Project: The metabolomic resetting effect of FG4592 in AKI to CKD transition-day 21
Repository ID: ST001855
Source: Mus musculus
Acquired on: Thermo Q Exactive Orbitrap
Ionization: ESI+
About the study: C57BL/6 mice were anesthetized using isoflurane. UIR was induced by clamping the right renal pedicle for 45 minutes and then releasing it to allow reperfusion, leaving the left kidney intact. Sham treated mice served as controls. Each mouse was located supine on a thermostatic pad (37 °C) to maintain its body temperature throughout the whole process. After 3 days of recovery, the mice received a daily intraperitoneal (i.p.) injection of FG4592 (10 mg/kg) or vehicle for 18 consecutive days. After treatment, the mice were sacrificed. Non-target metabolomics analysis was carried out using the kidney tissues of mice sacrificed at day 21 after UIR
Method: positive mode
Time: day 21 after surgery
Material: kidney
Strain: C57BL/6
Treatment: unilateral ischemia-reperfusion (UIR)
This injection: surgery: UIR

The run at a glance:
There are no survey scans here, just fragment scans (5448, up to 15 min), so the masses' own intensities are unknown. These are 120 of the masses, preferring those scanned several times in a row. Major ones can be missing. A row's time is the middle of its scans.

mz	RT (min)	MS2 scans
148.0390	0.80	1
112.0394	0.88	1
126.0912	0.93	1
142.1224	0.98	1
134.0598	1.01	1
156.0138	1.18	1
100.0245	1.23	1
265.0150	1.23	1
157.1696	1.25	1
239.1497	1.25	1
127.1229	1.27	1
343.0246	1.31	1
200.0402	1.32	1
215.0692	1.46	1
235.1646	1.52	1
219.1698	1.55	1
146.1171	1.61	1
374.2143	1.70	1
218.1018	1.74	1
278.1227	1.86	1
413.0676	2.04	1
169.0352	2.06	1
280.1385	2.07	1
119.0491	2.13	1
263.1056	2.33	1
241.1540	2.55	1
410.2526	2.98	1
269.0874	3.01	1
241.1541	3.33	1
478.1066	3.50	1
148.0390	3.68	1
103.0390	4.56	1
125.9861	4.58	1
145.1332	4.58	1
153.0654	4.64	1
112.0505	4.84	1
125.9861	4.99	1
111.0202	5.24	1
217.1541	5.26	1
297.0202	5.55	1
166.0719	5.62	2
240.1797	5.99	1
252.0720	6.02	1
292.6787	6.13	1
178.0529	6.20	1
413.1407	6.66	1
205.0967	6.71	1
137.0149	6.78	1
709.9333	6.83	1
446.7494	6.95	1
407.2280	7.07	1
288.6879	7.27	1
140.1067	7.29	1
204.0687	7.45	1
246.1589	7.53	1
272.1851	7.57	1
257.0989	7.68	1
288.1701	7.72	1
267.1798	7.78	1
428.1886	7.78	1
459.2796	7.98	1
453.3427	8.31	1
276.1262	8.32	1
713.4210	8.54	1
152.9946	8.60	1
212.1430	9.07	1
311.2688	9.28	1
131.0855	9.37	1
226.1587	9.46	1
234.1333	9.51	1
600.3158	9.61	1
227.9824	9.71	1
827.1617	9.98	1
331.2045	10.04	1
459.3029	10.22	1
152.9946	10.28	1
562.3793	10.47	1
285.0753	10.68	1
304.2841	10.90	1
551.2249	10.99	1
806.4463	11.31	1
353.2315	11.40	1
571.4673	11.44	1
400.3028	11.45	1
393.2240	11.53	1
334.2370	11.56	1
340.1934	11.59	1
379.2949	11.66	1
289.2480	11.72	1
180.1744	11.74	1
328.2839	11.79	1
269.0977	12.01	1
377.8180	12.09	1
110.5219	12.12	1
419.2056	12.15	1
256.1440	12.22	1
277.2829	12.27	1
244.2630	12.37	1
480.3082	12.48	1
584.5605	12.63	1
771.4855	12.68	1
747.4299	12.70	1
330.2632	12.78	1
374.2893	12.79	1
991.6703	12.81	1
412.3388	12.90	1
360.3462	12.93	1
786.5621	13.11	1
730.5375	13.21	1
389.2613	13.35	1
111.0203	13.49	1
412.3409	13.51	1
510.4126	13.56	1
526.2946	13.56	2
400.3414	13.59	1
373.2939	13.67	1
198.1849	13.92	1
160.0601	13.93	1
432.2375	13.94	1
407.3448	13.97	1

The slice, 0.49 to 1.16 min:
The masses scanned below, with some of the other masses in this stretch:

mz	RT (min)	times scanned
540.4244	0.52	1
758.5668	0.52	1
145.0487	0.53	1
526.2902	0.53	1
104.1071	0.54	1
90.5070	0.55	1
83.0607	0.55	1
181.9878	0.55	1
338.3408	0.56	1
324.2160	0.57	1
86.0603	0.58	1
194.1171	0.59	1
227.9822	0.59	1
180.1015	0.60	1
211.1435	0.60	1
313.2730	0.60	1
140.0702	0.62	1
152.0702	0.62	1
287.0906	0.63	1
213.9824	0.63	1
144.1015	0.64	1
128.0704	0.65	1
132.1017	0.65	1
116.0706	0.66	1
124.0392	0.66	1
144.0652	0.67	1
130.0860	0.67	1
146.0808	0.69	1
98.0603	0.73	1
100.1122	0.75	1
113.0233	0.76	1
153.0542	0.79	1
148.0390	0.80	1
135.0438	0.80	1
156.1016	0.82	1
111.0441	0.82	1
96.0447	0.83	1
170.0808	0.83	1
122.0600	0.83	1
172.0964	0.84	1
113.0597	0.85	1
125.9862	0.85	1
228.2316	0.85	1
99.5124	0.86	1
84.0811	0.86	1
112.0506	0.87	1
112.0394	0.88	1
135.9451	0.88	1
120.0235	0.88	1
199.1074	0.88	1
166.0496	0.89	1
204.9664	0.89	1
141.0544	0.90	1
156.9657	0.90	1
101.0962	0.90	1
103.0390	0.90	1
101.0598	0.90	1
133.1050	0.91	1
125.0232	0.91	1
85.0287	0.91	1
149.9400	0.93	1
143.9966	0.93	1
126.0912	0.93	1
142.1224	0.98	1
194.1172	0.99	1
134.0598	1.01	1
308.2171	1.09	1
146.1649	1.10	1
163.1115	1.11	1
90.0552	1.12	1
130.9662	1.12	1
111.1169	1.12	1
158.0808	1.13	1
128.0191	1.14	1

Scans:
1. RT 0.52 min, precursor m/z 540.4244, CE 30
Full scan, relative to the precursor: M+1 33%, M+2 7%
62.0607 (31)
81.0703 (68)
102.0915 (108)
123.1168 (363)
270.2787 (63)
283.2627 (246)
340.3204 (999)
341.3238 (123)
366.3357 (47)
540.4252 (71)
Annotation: Composition C31H58NO6+; not identified further.

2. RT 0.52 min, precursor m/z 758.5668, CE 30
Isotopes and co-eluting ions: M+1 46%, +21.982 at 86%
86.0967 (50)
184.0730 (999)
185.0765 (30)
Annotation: [M+H]+ of PC 34:2, C42H80NO8P (rule-based lipid annotation). Only the total of carbons and double bonds is known.

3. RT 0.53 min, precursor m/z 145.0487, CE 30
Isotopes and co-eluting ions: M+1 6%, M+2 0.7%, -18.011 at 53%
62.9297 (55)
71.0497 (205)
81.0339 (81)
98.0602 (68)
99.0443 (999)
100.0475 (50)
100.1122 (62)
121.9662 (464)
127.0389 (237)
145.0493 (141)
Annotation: Composition C6H9O4+; not identified further.

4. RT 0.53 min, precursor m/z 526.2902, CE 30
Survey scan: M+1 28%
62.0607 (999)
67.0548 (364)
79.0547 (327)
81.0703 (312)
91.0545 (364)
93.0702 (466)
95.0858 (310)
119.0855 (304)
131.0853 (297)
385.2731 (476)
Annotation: Composition C27H45NO7P+; not identified further.

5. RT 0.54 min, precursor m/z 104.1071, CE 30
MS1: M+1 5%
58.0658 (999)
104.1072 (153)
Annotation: Composition C5H14NO+; not identified further. May be an in-source fragment.

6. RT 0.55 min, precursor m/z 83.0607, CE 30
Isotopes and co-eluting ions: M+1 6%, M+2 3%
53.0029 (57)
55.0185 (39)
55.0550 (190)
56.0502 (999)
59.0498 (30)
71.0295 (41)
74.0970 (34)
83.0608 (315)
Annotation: Neutral losses: HCN to 56.0502. Fragments with one fitting formula: 56.0502 C3H6N+.

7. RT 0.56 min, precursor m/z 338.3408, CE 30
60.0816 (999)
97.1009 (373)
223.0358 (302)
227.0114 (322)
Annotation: Composition C22H44NO+; not identified further.

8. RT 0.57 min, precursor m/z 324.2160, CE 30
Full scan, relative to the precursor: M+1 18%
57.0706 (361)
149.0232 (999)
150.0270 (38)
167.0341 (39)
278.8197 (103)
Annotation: C18H30NO4+; most likely C18H26O4 as [M+NH4]+. No structure assigned.

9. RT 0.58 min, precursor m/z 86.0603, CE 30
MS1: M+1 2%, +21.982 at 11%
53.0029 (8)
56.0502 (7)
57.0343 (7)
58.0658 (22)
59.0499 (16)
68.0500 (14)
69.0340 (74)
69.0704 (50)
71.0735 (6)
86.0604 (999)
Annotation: C4H8NO+; most likely C4H7NO as [M+H]+. No structure assigned.
Chance of each structure: 2-Pyrrolidinone, OC1=NCCC1 as [M+H]+: 0.12; gamma-Aminobutyric acid, NCCCC(=O)O as [M+H-H2O]+: 0.04; not listed: 0.84

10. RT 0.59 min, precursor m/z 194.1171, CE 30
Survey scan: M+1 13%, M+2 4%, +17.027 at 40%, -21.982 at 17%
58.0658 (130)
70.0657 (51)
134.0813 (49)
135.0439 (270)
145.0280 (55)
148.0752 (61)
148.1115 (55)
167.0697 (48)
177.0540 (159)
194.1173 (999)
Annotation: Composition C11H16NO2+; not identified further.

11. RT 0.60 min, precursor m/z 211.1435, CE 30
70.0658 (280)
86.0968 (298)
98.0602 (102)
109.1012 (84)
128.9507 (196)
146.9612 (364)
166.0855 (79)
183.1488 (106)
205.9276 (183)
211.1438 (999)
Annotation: Best ion formula, uncertain: C11H19N2O2+. The spectrum may be mixed.

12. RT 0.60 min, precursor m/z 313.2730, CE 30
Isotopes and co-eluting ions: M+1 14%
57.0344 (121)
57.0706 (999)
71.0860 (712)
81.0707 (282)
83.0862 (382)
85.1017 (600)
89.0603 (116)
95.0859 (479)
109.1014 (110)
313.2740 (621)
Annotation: Lipid MG 16:0 (C19H38O4, [M+H-H2O]+); chains and positions are not fixed.

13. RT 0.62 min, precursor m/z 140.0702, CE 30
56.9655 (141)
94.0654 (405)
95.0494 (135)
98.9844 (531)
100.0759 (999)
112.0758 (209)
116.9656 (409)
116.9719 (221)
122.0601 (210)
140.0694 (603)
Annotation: Composition C7H10NO2+; not identified further.

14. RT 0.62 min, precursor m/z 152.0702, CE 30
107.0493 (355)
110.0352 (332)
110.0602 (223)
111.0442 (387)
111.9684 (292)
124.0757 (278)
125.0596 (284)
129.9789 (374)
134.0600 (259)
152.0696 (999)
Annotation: Composition C8H10NO2+; not identified further.

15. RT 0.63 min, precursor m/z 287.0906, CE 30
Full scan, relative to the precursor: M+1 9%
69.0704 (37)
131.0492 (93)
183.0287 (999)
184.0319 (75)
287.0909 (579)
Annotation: C16H15O5+; most likely C16H14O5 as [M+H]+. No structure assigned.

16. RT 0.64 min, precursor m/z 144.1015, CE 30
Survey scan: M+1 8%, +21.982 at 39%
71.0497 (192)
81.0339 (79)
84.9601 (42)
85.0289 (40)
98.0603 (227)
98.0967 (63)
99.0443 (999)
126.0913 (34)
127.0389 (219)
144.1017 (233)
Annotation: Composition C7H14NO2+; not identified further.

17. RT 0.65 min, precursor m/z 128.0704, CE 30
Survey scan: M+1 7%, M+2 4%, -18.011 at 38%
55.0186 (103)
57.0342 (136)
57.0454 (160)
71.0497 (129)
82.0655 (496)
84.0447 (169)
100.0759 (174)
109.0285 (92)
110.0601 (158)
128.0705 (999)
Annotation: Composition C6H10NO2+; not identified further.

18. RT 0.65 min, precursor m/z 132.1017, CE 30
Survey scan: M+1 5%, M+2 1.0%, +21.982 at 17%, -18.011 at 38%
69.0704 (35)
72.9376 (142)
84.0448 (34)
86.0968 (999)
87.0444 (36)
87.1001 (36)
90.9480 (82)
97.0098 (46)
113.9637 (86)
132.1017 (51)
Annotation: C6H14NO2+; most likely C6H13NO2 as [M+H]+. No structure assigned.
Chance of each structure for C6H13NO2 [M+H]+: Leucine, CC(C)CC(N)C(=O)O: 0.26; Isoleucine, CCC(C)C(N)C(=O)O: 0.14; not listed: 0.60

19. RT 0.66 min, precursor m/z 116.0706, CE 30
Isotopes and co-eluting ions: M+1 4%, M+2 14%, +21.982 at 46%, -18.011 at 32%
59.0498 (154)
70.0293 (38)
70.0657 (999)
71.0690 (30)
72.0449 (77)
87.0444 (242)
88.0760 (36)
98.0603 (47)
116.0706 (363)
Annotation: Composition C5H10NO2+; not identified further.

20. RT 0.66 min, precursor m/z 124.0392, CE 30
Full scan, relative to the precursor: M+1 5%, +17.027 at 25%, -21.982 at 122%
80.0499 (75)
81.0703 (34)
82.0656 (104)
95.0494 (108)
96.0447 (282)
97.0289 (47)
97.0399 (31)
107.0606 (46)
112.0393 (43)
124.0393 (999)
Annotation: Composition C6H6NO2+; not identified further.

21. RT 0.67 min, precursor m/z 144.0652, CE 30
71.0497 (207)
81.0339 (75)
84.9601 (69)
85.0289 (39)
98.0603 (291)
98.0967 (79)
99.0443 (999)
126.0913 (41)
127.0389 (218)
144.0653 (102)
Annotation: Composition C6H10NO3+; not identified further.

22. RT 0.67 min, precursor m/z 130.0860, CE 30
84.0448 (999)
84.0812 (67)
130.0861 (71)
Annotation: Composition C6H12NO2+; not identified further.

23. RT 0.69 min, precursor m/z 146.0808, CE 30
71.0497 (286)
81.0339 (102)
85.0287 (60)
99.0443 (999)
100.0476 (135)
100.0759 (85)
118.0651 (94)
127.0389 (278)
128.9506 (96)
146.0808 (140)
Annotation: Composition C6H12NO3+; not identified further.

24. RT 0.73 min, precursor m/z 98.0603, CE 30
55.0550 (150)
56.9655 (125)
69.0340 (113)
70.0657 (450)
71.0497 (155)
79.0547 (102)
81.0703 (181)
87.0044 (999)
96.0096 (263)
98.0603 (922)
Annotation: Neutral losses: CO to 70.0657. Composition C5H8NO+; not identified further. May be an in-source fragment. The spectrum may be mixed.

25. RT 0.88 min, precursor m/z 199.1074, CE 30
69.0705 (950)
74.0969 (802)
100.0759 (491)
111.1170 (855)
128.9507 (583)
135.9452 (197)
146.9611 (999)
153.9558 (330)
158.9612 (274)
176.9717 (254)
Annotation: Composition C9H15N2O3+; not identified further. The spectrum may be mixed.

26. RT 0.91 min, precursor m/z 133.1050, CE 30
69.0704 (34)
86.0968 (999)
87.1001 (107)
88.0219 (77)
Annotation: C6H14NO2+; most likely C6H13NO2 as [M+H]+. No structure assigned. The selected precursor is its M+1 isotope peak. The spectrum may be mixed.

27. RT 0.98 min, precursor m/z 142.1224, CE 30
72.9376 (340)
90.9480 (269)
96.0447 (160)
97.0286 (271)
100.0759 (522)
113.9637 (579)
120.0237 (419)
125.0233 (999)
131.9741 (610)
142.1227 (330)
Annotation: Neutral losses: C3H6 to 100.0759. Best ion formula, uncertain: C8H16NO+. The call may need more than this one scan. Some main peaks are unassigned, so the spectrum may be mixed. The spectrum may be mixed.

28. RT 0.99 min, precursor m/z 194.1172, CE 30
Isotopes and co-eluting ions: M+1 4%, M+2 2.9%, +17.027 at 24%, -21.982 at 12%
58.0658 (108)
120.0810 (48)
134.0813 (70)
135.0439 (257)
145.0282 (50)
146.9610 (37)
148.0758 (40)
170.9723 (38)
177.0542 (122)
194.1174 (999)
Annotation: Neutral losses: C2H6O to 148.0758, C3H9N to 135.0439. Best ion formula, uncertain: C11H16NO2+.
Chance of each structure for C11H15NO2 [M+H]+: 1,3-Benzodioxolylbutanamine, CCC(N)Cc1ccc2c(c1)OCO2: 0.14; not listed: 0.86

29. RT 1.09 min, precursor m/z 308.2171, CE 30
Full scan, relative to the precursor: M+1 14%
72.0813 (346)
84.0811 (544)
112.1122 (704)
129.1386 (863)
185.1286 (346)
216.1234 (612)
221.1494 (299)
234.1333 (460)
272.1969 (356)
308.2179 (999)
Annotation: C13H30N3O5+; most likely C13H29N3O5 as [M+H]+. No structure assigned.

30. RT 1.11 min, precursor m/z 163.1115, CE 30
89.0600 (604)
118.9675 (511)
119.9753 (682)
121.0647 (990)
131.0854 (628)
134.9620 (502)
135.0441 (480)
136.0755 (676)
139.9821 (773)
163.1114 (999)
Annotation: Neutral losses: CH4O to 131.0854, C3H6 to 121.0647. Fragments with one fitting formula: 131.0854 C10H11+, 121.0647 C8H9O+. The spectrum may be mixed.

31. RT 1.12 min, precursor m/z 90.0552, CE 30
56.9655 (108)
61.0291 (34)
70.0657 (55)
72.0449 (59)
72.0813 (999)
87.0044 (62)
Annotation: Composition C3H8NO2+; not identified further. Some main peaks are unassigned, so the spectrum may be mixed. The spectrum may be mixed.

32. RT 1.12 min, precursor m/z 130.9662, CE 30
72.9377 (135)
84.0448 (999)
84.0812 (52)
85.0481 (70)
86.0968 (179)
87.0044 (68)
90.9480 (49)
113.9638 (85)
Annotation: Unknown. The spectrum may be mixed.

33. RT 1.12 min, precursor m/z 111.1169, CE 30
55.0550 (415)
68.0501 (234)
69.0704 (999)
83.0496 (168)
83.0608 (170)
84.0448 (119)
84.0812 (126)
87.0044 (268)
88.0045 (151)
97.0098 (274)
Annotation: Neutral losses: C3H6 to 69.0704, C4H8 to 55.0550. Fragments with one fitting formula: 69.0704 C5H9+. The spectrum may be mixed.

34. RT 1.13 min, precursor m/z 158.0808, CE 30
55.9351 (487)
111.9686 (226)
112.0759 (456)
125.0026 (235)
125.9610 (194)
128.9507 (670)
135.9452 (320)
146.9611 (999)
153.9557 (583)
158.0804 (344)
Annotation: Neutral losses: CH2O2 to 112.0759. Composition C7H12NO3+; not identified further. A better scan would help confirm this. Some main peaks are unassigned, so the spectrum may be mixed. The spectrum may be mixed.

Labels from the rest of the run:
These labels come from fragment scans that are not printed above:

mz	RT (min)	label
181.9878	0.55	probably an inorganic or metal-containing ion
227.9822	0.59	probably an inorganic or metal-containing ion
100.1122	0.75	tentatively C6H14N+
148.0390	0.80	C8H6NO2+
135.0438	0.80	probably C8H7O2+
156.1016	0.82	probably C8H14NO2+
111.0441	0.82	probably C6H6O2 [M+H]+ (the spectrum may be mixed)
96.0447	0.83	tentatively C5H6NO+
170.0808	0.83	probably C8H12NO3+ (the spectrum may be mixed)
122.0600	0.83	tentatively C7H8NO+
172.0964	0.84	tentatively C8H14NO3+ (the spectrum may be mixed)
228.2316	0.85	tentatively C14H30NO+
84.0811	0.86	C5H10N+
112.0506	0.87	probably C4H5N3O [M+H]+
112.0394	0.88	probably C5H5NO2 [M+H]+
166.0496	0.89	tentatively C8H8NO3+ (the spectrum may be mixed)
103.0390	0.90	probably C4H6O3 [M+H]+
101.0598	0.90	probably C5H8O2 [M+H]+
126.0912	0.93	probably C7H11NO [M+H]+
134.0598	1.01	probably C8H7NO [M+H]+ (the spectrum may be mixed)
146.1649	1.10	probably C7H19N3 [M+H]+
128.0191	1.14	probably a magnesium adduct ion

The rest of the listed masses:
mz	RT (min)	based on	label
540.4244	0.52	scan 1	C31H58NO6+
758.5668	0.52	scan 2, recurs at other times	PC 34:2, C42H80NO8P [M+H]+ (perhaps background, or a peak's tail)
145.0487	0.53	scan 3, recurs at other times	C6H9O4+ (perhaps background, or a peak's tail)
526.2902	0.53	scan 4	C27H45NO7P+
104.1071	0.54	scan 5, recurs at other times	C5H14NO+ (perhaps background, or a peak's tail)
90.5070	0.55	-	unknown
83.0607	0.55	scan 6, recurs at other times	unknown (perhaps background, or a peak's tail)
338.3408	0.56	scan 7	C22H44NO+
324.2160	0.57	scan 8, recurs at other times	probably C18H26O4 [M+NH4]+ (perhaps background, or a peak's tail)
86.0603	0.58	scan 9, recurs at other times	probably C4H7NO [M+H]+ (perhaps background, or a peak's tail)
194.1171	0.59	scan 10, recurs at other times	C11H16NO2+ (perhaps background, or a peak's tail)
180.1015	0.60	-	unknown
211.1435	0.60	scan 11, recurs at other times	tentatively C11H19N2O2+ (the spectrum may be mixed) (perhaps background, or a peak's tail)
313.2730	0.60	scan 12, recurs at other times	MG 16:0, C19H38O4 [M+H-H2O]+ (perhaps background, or a peak's tail)
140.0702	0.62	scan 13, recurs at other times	C7H10NO2+ (perhaps background, or a peak's tail)
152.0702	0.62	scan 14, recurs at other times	C8H10NO2+ (perhaps background, or a peak's tail)
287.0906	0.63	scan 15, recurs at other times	probably C16H14O5 [M+H]+ (perhaps background, or a peak's tail)
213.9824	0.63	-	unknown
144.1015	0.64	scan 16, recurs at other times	C7H14NO2+ (perhaps background, or a peak's tail)
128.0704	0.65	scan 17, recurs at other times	C6H10NO2+ (perhaps background, or a peak's tail)
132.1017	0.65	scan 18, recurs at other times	probably C6H13NO2 [M+H]+ (perhaps background, or a peak's tail)
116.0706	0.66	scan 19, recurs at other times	C5H10NO2+ (perhaps background, or a peak's tail)
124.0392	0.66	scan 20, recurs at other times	C6H6NO2+ (perhaps background, or a peak's tail)
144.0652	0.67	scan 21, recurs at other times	C6H10NO3+ (perhaps background, or a peak's tail)
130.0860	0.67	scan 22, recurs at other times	C6H12NO2+ (perhaps background, or a peak's tail)
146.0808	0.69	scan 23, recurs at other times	C6H12NO3+ (perhaps background, or a peak's tail)
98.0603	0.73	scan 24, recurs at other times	probably C5H8NO+ (the spectrum may be mixed) (perhaps background, or a peak's tail)
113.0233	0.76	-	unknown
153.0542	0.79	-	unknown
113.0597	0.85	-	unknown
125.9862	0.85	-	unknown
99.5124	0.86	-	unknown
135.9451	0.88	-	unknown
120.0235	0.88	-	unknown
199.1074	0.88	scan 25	C9H15N2O3+ (the spectrum may be mixed)
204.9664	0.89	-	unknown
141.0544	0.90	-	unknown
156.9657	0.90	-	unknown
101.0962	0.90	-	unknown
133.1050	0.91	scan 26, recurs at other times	perhaps an isotope peak of C6H14NO2+ (perhaps background, or a peak's tail)
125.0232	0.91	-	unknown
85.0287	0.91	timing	probably [M+H-H2O]+ of the molecule that gives 103.0390 (C4H6O3)
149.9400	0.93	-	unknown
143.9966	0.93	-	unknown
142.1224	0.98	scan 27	tentatively C8H16NO+ (the spectrum may be mixed)
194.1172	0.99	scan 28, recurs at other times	tentatively C11H16NO2+ (perhaps background, or a peak's tail)
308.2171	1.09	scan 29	probably C13H29N3O5 [M+H]+
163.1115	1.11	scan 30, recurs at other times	unknown (perhaps background, or a peak's tail)
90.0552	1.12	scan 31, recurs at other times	probably C3H8NO2+ (the spectrum may be mixed) (perhaps background, or a peak's tail)
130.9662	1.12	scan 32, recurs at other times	unknown (perhaps background, or a peak's tail)
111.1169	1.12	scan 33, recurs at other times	unknown (perhaps background, or a peak's tail)
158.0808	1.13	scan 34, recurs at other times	probably C7H12NO3+ (the spectrum may be mixed) (perhaps background, or a peak's tail)

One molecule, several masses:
- At 0.90 min, 2 masses probably come from one molecule, C4H6O3: 103.0390 [M+H]+ and 85.0287 [M+H-H2O]+.